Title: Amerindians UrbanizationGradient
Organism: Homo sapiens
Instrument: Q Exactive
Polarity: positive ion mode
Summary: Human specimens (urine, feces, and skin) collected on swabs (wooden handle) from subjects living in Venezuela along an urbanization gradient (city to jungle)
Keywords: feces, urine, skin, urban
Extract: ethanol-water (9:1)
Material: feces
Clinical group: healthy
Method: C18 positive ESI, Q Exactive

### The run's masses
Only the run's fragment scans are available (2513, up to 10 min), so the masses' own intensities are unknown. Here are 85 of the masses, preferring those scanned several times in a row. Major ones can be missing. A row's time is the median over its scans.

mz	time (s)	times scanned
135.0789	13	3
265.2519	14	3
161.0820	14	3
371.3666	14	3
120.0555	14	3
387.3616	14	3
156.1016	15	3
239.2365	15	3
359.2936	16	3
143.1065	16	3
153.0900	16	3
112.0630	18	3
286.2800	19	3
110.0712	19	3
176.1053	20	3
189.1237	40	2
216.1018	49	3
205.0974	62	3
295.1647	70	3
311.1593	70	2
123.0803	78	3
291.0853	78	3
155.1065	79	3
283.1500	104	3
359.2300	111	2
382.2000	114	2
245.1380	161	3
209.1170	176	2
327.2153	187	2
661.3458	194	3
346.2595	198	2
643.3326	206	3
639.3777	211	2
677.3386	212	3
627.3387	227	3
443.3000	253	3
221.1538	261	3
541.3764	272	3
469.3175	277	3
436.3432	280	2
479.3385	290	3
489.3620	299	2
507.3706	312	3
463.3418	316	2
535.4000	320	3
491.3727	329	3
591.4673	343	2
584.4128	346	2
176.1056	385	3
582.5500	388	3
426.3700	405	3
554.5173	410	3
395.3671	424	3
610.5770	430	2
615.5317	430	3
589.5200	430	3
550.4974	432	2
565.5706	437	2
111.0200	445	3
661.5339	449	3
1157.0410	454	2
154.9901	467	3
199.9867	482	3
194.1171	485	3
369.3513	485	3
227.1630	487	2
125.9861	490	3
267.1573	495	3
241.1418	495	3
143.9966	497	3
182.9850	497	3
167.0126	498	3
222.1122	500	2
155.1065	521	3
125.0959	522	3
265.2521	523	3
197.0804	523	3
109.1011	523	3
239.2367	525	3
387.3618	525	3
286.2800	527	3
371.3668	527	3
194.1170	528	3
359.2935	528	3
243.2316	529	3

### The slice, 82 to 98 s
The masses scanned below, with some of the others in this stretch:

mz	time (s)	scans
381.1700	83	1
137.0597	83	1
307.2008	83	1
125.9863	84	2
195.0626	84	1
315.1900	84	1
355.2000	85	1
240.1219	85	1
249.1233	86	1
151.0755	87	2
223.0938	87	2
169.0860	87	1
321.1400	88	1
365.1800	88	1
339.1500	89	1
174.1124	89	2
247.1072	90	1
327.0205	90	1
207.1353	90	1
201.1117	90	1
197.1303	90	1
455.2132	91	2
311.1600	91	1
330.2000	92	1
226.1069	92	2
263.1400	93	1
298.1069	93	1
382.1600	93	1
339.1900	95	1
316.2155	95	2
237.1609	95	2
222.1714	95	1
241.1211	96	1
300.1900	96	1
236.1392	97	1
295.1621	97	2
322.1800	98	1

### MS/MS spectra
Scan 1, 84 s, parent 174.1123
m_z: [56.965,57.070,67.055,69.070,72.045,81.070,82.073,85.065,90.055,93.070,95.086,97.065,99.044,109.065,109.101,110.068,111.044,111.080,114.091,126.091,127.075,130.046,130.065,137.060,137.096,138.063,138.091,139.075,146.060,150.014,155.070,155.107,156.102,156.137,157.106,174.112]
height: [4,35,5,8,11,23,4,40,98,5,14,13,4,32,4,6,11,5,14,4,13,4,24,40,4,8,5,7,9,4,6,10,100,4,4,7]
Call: Ion C8H16NO3+, likely [M+H]+ of C8H15NO3; structure open.
Structure candidates for C8H15NO3 [M+H]+, most likely first: 2-(pentanoylamino)propanoic acid, CCCCC(=O)NC(C)C(=O)O (in silico): 0.09; 3-(3-methylbutanoylamino)propanoic acid, CC(C)CC(=O)NCCC(=O)O: 0.05; isovalerylalanine, CC(C)CC(=O)NC(C)C(=O)O: 0.04; none of these: 0.82
Peak formulas, by exact mass: m/z 57.070 C4H9+; m/z 67.055 C5H7+; m/z 69.070 C5H9+; m/z 72.045 C3H6NO+; m/z 81.070 C6H9+ loss of C2H7NO3; m/z 85.065 C5H9O+ loss of C3H7NO2; m/z 90.055 C3H8NO2+ loss of C5H8O; m/z 93.070 C7H9+; m/z 95.086 C7H11+ loss of CH5NO3; m/z 97.065 C6H9O+ loss of C2H7NO2; m/z 99.044 C5H7O2+ loss of C3H9NO; m/z 109.065 C7H9O+; m/z 111.044 C6H7O2+; m/z 111.080 C7H11O+ loss of CH5NO2; m/z 114.091 C6H12NO+ loss of C2H4O2; m/z 126.091 C7H12NO+ loss of CH4O2; m/z 127.075 C7H11O2+ loss of CH5NO; m/z 138.091 C8H12NO+ loss of 2 H2O; m/z 139.075 C8H11O2+ loss of H2O + NH3; m/z 156.102 C8H14NO2+ loss of H2O; m/z 174.112 C8H16NO3+ (precursor)

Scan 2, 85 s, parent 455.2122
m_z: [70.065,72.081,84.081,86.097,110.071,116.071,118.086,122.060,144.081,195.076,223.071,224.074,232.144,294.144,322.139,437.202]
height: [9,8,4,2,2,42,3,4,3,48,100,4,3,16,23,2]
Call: Small ions: 116.071 C5H10NO2+, 72.081 C4H10N+, 70.065 C4H8N+. Tentative formulas, best first: C20H31N4O8+, score 0.22.

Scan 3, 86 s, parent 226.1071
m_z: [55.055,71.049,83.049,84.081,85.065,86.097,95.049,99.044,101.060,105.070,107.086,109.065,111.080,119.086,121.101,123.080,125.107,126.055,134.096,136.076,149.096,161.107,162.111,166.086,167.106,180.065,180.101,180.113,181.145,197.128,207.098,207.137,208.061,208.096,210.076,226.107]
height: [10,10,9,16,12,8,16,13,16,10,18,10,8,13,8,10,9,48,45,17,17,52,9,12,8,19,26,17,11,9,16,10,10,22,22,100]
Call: Ion C11H16NO4+, likely [M+H]+ of C11H15NO4; structure open.
Peak formulas, by exact mass: m/z 55.055 C4H7+; m/z 71.049 C4H7O+; m/z 83.049 C5H7O+; m/z 84.081 C5H10N+; m/z 85.065 C5H9O+; m/z 86.097 C5H12N+; m/z 95.049 C6H7O+; m/z 99.044 C5H7O2+; m/z 101.060 C5H9O2+; m/z 105.070 C8H9+; m/z 107.086 C8H11+; m/z 109.065 C7H9O+; m/z 111.080 C7H11O+; m/z 119.086 C9H11+; m/z 123.080 C8H11O+; m/z 126.055 C6H8NO2+; m/z 134.096 C9H12N+ loss of C2H4O4; m/z 136.076 C8H10NO+ loss of C3H6O3; m/z 149.096 C10H13O+ loss of CH3NO3; m/z 166.086 C9H12NO2+ loss of C2H4O2; m/z 167.106 C10H15O2+ loss of CHNO2; m/z 180.065 C9H10NO3+ loss of C2H6O; m/z 180.101 C10H14NO2+ loss of CH2O2; m/z 208.096 C11H14NO3+ loss of H2O; m/z 210.076 C10H12NO4+ loss of CH4; m/z 226.107 C11H16NO4+ (precursor)

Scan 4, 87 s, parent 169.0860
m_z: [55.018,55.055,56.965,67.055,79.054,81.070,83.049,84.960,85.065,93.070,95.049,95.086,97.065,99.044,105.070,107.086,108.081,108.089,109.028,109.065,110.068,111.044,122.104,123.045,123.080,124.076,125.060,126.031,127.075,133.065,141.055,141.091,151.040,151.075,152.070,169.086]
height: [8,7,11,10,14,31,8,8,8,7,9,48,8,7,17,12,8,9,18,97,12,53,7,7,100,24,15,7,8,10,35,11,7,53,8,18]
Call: Ion formula C9H13O3+; adduct and structure open.
Structure candidates for C9H12O3 [M+H]+, most likely first: 3-methyl-2-(3-oxobutyl)-2H-furan-5-one, CC(=O)CCC1OC(=O)C=C1C: 0.14; Epoxyoxophorone, CC1(C)CC(=O)C2OC2(C)C1=O: 0.04; 2-(3-oxobutyl)cyclopentane-1,3-dione, CC(=O)CCC1C(=O)CCC1=O: 0.03; CC(=O)CCC1=C(C)COC1=O (in silico): 0.03; none of these: 0.76
Peak formulas, by exact mass: m/z 55.018 C3H3O+; m/z 55.055 C4H7+; m/z 67.055 C5H7+; m/z 79.054 C6H7+ loss of C3H6O3; m/z 81.070 C6H9+ loss of C3H4O3; m/z 83.049 C5H7O+ loss of C4H6O2; m/z 85.065 C5H9O+ loss of C4H4O2; m/z 93.070 C7H9+ loss of C2H4O3; m/z 95.049 C6H7O+ loss of C3H6O2; m/z 95.086 C7H11+ loss of C2H2O3; m/z 97.065 C6H9O+ loss of C3H4O2; m/z 99.044 C5H7O2+ loss of C4H6O; m/z 105.070 C8H9+ loss of CH2O2 + H2O; m/z 107.086 C8H11+ loss of CH2O3; m/z 109.028 C6H5O2+ loss of C3H8O; m/z 109.065 C7H9O+ loss of C2H4O2; m/z 111.044 C6H7O2+ loss of C3H6O; m/z 123.045 C7H7O2+ loss of C2H6O; m/z 123.080 C8H11O+ loss of CH2O2; m/z 125.060 C7H9O2+ loss of C2H4O; m/z 127.075 C7H11O2+ loss of C2H2O; m/z 133.065 C9H9O+ loss of 2 H2O; m/z 141.055 C7H9O3+ loss of C2H4; m/z 141.091 C8H13O2+ loss of CO; m/z 151.075 C9H11O2+ loss of H2O; m/z 169.086 C9H13O3+ (precursor)

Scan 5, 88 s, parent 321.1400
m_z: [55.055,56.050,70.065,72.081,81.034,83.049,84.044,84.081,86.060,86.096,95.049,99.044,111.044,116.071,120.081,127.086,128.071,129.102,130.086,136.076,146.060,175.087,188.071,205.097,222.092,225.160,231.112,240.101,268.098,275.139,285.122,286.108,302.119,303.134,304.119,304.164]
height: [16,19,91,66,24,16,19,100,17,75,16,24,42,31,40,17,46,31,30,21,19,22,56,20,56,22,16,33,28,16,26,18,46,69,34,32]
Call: Small ions: 120.081 C8H10N+, 116.071 C5H10NO2+, 86.096 C5H12N+, 86.060 C4H8NO+, 84.081 C5H10N+, 84.044 C4H6NO+, 72.081 C4H10N+, 70.065 C4H8N+, 56.050 C3H6N+, 55.055 C4H7+. Commonly read as 120.081 (phenylalanine immonium), 86.096 (leucine or isoleucine immonium), 84.081 (lysine or pipecolate immonium), though other structures fit.

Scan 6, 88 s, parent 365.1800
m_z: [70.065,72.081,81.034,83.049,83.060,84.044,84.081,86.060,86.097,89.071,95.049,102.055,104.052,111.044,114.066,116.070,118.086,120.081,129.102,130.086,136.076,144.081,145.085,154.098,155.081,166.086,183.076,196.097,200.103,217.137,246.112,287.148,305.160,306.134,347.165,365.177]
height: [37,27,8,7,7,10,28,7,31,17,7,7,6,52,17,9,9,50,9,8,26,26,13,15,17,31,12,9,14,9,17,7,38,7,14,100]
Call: Ion formula probably C15H26N4NaO5+. This ion alone may not settle the call.
Peak formulas, by exact mass: m/z 70.065 C4H8N+; m/z 72.081 C4H10N+; m/z 81.034 C5H5O+; m/z 83.049 C5H7O+; m/z 83.060 C4H7N2+; m/z 84.044 C4H6NO+; m/z 84.081 C5H10N+; m/z 86.060 C4H8NO+; m/z 86.097 C5H12N+; m/z 89.071 C3H9N2O+; m/z 95.049 C6H7O+; m/z 102.055 C4H8NO2+; m/z 111.044 C6H7O2+; m/z 114.066 C4H8N3O+; m/z 116.070 C5H10NO2+; m/z 118.086 C5H12NO2+; m/z 120.081 C8H10N+; m/z 129.102 C6H13N2O+; m/z 130.086 C6H12NO2+; m/z 136.076 C8H10NO+; m/z 144.081 C10H10N+; m/z 154.098 C7H12N3O+; m/z 155.081 C7H11N2O2+; m/z 166.086 C9H12NO2+; m/z 183.076 C8H11N2O3+; m/z 196.097 C10H14NO3+; m/z 200.103 C8H14N3O3+; m/z 287.148 C13H20N4NaO2+ loss of C2H6O3; m/z 365.177 C15H26N4NaO5+ (precursor)

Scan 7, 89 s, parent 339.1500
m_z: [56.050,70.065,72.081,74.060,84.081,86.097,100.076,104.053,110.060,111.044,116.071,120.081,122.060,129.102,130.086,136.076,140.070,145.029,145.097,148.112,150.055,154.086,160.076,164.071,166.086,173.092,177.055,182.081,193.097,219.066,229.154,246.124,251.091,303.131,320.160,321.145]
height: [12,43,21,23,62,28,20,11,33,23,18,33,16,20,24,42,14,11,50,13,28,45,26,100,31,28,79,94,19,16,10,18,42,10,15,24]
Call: Neutral losses: 2 H2O to 303.131. Small ions: 148.112 C10H14N+, 120.081 C8H10N+, 116.071 C5H10NO2+, 86.097 C5H12N+, 84.081 C5H10N+, 74.060 C3H8NO+, 72.081 C4H10N+, 70.065 C4H8N+, 56.050 C3H6N+. Commonly read as 120.081 (phenylalanine immonium), 86.097 (leucine or isoleucine immonium), 84.081 (lysine or pipecolate immonium), though other structures fit.

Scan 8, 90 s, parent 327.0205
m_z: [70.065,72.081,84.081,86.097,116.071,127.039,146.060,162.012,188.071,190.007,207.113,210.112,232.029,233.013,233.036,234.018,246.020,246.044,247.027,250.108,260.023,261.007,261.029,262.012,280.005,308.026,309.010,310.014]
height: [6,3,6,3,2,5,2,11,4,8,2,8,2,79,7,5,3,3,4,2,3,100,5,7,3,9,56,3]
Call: [M+H]+ of C11H10N4O4S2; best candidate, uncertain: Hirudonucleodisulfide b, CSc1c(C(O)CO)sc2nc3[nH]c(=O)[nH]c(=O)c3nc12.
Structure candidates for C11H10N4O4S2 [M+H]+, most likely first: Hirudonucleodisulfide b, CSc1c(C(O)CO)sc2nc3[nH]c(=O)[nH]c(=O)c3nc12: 0.67; none of these: 0.33
Peak formulas, by exact mass: m/z 127.039 C6H7O3+; m/z 162.012 C7H4N3S+; m/z 233.013 C9H5N4O2S+ loss of C2H6O2S; m/z 309.010 C11H9N4O3S2+ loss of H2O

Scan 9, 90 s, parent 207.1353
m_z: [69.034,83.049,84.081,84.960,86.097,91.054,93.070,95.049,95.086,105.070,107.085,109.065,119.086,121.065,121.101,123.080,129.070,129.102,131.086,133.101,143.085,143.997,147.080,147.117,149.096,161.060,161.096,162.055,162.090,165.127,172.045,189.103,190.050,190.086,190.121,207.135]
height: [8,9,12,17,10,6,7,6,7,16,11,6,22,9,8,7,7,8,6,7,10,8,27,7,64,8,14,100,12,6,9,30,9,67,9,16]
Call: Small ions: 131.086 C10H11+, 95.086 C7H11+, 86.097 C5H12N+, 84.081 C5H10N+.

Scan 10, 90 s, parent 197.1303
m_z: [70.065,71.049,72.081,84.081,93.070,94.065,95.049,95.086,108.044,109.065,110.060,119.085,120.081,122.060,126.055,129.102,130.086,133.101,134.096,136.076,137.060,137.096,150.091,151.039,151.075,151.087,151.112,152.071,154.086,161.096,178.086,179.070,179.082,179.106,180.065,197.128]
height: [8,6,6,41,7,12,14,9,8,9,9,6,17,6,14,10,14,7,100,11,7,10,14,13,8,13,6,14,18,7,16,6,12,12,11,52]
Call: Small ions: 134.096 C9H12N+, 120.081 C8H10N+, 119.085 C9H11+, 95.086 C7H11+, 94.065 C6H8N+, 93.070 C7H9+, 84.081 C5H10N+, 72.081 C4H10N+, 70.065 C4H8N+. Commonly read as 120.081 (phenylalanine immonium), 84.081 (lysine or pipecolate immonium), though other structures fit.

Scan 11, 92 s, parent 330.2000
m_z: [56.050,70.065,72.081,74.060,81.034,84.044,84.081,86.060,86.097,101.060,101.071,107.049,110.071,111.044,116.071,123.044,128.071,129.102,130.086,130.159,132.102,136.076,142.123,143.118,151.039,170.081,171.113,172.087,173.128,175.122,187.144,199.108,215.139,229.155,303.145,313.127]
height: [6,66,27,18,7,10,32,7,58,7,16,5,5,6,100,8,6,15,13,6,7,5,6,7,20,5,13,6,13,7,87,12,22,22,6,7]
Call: Ion C15H28N3O5+, likely [M+H]+ of C15H27N3O5; structure open.
Structure candidates for C15H27N3O5 [M+H]+, most likely first: Thr-Ile-Pro, CCC(C)C(NC(=O)C(N)C(C)O)C(=O)N1CCCC1C(=O)O: 0.18; Thr-Pro-Ile, CCC(C)C(NC(=O)C1CCCN1C(=O)C(N)C(C)O)C(=O)O: 0.04; none of these: 0.78
Peak formulas, by exact mass: m/z 56.050 C3H6N+; m/z 70.065 C4H8N+; m/z 72.081 C4H10N+; m/z 74.060 C3H8NO+; m/z 81.034 C5H5O+; m/z 84.044 C4H6NO+; m/z 84.081 C5H10N+; m/z 86.060 C4H8NO+; m/z 86.097 C5H12N+; m/z 101.060 C5H9O2+; m/z 101.071 C4H9N2O+; m/z 107.049 C7H7O+; m/z 110.071 C5H8N3+; m/z 111.044 C6H7O2+; m/z 116.071 C5H10NO2+; m/z 123.044 C7H7O2+; m/z 128.071 C6H10NO2+; m/z 129.102 C6H13N2O+; m/z 130.086 C6H12NO2+; m/z 130.159 C8H20N+; m/z 132.102 C6H14NO2+; m/z 136.076 C8H10NO+; m/z 142.123 C8H16NO+; m/z 143.118 C7H15N2O+; m/z 151.039 C8H7O3+; m/z 170.081 C8H12NO3+; m/z 171.113 C8H15N2O2+; m/z 172.087 C10H10N3+; m/z 173.128 C8H17N2O2+; m/z 175.122 C11H15N2+; m/z 187.144 C9H19N2O2+; m/z 199.108 C9H15N2O3+; m/z 215.139 C10H19N2O3+; m/z 229.155 C11H21N2O3+

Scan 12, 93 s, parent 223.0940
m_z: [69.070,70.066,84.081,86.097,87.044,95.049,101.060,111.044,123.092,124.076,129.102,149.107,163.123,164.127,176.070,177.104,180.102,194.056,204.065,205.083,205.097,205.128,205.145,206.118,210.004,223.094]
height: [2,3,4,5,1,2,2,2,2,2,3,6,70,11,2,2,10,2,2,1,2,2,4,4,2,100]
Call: Ion formula C10H16NaO4+; adduct and structure open. This ion alone may not settle the call.

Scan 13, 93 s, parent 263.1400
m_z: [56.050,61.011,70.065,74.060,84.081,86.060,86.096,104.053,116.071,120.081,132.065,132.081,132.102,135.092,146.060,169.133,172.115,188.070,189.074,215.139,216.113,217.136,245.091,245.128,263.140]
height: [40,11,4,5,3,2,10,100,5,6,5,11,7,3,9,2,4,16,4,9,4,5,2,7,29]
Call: Ion formula probably C11H23N2O3S+. A better scan would help confirm this.
Structure candidates for C11H22N2O3S [M+H]+, most likely first: methionylisoleucine, CCC(C)C(NC(=O)C(N)CCSC)C(=O)O: 0.27; Met-Leu, CSCCC(N)C(=O)NC(CC(C)C)C(=O)O: 0.11; none of these: 0.62
Peak formulas, by exact mass: m/z 56.050 C3H6N+; m/z 61.011 C2H5S+; m/z 74.060 C3H8NO+; m/z 86.096 C5H12N+; m/z 104.053 C4H10NS+; m/z 116.071 C5H10NO2+; m/z 120.081 C8H10N+; m/z 132.065 C5H10NO3+; m/z 132.081 C9H10N+; m/z 132.102 C6H14NO2+; m/z 215.139 C10H19N2O3+ loss of CH4S; m/z 217.136 C10H21N2OS+ loss of CH2O2; m/z 263.140 C11H23N2O3S+ (precursor)

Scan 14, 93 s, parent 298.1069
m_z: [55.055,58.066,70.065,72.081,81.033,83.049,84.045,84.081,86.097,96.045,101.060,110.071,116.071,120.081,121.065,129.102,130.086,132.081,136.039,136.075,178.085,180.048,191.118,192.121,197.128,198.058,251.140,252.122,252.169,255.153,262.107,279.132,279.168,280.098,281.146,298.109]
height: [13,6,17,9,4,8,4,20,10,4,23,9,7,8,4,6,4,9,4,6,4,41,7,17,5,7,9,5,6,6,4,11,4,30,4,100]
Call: Neutral losses: H2O to 280.098. Small ions: 132.081 C9H10N+, 120.081 C8H10N+, 116.071 C5H10NO2+, 86.097 C5H12N+, 84.081 C5H10N+, 84.045 C4H6NO+, 72.081 C4H10N+, 70.065 C4H8N+, 58.066 C3H8N+, 55.055 C4H7+. Commonly read as 120.081 (phenylalanine immonium), 86.097 (leucine or isoleucine immonium), 84.081 (lysine or pipecolate immonium), though other structures fit.

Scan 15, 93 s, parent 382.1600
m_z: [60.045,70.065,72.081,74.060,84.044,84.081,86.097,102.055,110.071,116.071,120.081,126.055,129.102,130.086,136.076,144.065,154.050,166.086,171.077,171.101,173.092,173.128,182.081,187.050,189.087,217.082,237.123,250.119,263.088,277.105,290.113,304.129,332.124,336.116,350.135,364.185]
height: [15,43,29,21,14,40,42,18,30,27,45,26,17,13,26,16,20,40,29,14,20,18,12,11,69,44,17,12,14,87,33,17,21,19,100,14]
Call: Ion formula probably C17H24N3O7+.
Structure candidates for C17H23N3O7 [M+H]+, most likely first: Glu-Ser-Phe, NC(CCC(=O)O)C(=O)NC(CO)C(=O)NC(Cc1ccccc1)C(=O)O: 0.15; Ser-Glu-Phe, NC(CO)C(=O)NC(CCC(=O)O)C(=O)NC(Cc1ccccc1)C(=O)O: 0.11; none of these: 0.74
Peak formulas, by exact mass: m/z 60.045 C2H6NO+; m/z 70.065 C4H8N+; m/z 72.081 C4H10N+; m/z 74.060 C3H8NO+; m/z 84.044 C4H6NO+; m/z 84.081 C5H10N+; m/z 86.097 C5H12N+; m/z 102.055 C4H8NO2+; m/z 110.071 C5H8N3+; m/z 116.071 C5H10NO2+; m/z 120.081 C8H10N+; m/z 126.055 C6H8NO2+; m/z 129.102 C6H13N2O+; m/z 130.086 C6H12NO2+; m/z 136.076 C8H10NO+; m/z 144.065 C6H10NO3+; m/z 154.050 C7H8NO3+; m/z 166.086 C9H12NO2+; m/z 171.077 C7H11N2O3+; m/z 171.101 C9H15O3+; m/z 173.092 C7H13N2O3+; m/z 173.128 C8H17N2O2+; m/z 182.081 C9H12NO3+; m/z 187.050 C10H7N2O2+; m/z 189.087 C7H13N2O4+; m/z 217.082 C8H13N2O5+; m/z 237.123 C12H17N2O3+; m/z 250.119 C12H16N3O3+; m/z 263.088 C9H15N2O7+; m/z 290.113 C14H16N3O4+ loss of C3H8O3; m/z 304.129 C15H18N3O4+ loss of C2H6O3; m/z 332.124 C16H18N3O5+; m/z 350.135 C16H20N3O6+ loss of CH4O

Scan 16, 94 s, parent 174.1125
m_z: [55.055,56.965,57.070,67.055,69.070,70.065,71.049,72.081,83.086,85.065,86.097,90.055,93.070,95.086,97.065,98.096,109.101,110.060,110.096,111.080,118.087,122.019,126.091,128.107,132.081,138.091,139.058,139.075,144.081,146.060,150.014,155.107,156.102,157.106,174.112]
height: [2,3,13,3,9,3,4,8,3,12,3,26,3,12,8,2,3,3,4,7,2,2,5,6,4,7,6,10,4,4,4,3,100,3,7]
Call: Ion formula C8H16NO3+; adduct and structure open. A better scan would help confirm this.
Peak formulas, by exact mass: m/z 57.070 C4H9+; m/z 69.070 C5H9+; m/z 71.049 C4H7O+; m/z 72.081 C4H10N+; m/z 85.065 C5H9O+ loss of C3H7NO2; m/z 90.055 C3H8NO2+ loss of C5H8O; m/z 95.086 C7H11+ loss of CH5NO3; m/z 97.065 C6H9O+ loss of C2H7NO2; m/z 111.080 C7H11O+ loss of CH5NO2; m/z 126.091 C7H12NO+ loss of CH4O2; m/z 128.107 C7H14NO+ loss of CH2O2; m/z 138.091 C8H12NO+ loss of 2 H2O; m/z 139.075 C8H11O2+ loss of H2O + NH3; m/z 156.102 C8H14NO2+ loss of H2O; m/z 174.112 C8H16NO3+ (precursor)

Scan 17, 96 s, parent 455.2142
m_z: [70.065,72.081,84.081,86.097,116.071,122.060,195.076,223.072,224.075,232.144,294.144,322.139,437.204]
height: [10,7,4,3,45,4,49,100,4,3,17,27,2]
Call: Ion formula probably C20H31N4O8+. This spectrum alone may not be enough to confirm it.
Peak formulas, by exact mass: m/z 70.065 C4H8N+; m/z 72.081 C4H10N+; m/z 116.071 C5H10NO2+; m/z 195.076 C9H11N2O3+; m/z 223.072 C10H11N2O4+; m/z 294.144 C14H20N3O4+; m/z 322.139 C15H20N3O5+

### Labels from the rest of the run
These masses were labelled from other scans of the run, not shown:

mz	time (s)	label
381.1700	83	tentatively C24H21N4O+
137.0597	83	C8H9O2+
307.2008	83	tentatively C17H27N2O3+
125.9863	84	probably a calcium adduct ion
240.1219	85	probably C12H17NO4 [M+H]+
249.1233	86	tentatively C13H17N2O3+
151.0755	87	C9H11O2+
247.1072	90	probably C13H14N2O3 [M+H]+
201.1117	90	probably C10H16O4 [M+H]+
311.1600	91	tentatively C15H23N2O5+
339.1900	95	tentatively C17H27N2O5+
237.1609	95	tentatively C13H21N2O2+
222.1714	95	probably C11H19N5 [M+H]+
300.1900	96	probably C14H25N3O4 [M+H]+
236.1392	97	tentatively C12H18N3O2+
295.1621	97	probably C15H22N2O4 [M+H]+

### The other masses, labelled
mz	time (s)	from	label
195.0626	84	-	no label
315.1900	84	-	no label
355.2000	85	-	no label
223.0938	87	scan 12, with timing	probably [M+Na]+ of the molecule that gives 201.1117 (C10H16O4)
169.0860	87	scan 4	C9H13O3+
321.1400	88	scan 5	no label
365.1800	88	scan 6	tentatively C15H26N4NaO5+
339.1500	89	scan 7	no label
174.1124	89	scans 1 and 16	probably C8H15NO3 [M+H]+
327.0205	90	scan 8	tentatively Hirudonucleodisulfide b, C11H10N4O4S2 [M+H]+
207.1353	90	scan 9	no label
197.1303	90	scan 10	no label
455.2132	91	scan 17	tentatively C20H31N4O8+
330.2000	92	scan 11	probably C15H27N3O5 [M+H]+
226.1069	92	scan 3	probably C11H15NO4 [M+H]+
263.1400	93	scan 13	tentatively C11H23N2O3S+
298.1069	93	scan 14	no label
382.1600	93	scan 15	tentatively C17H24N3O7+
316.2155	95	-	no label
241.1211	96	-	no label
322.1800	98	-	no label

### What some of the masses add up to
- At 90 s, 2 masses probably come from one molecule, C10H16O4: 201.1117 [M+H]+ and 223.0938 [M+Na]+.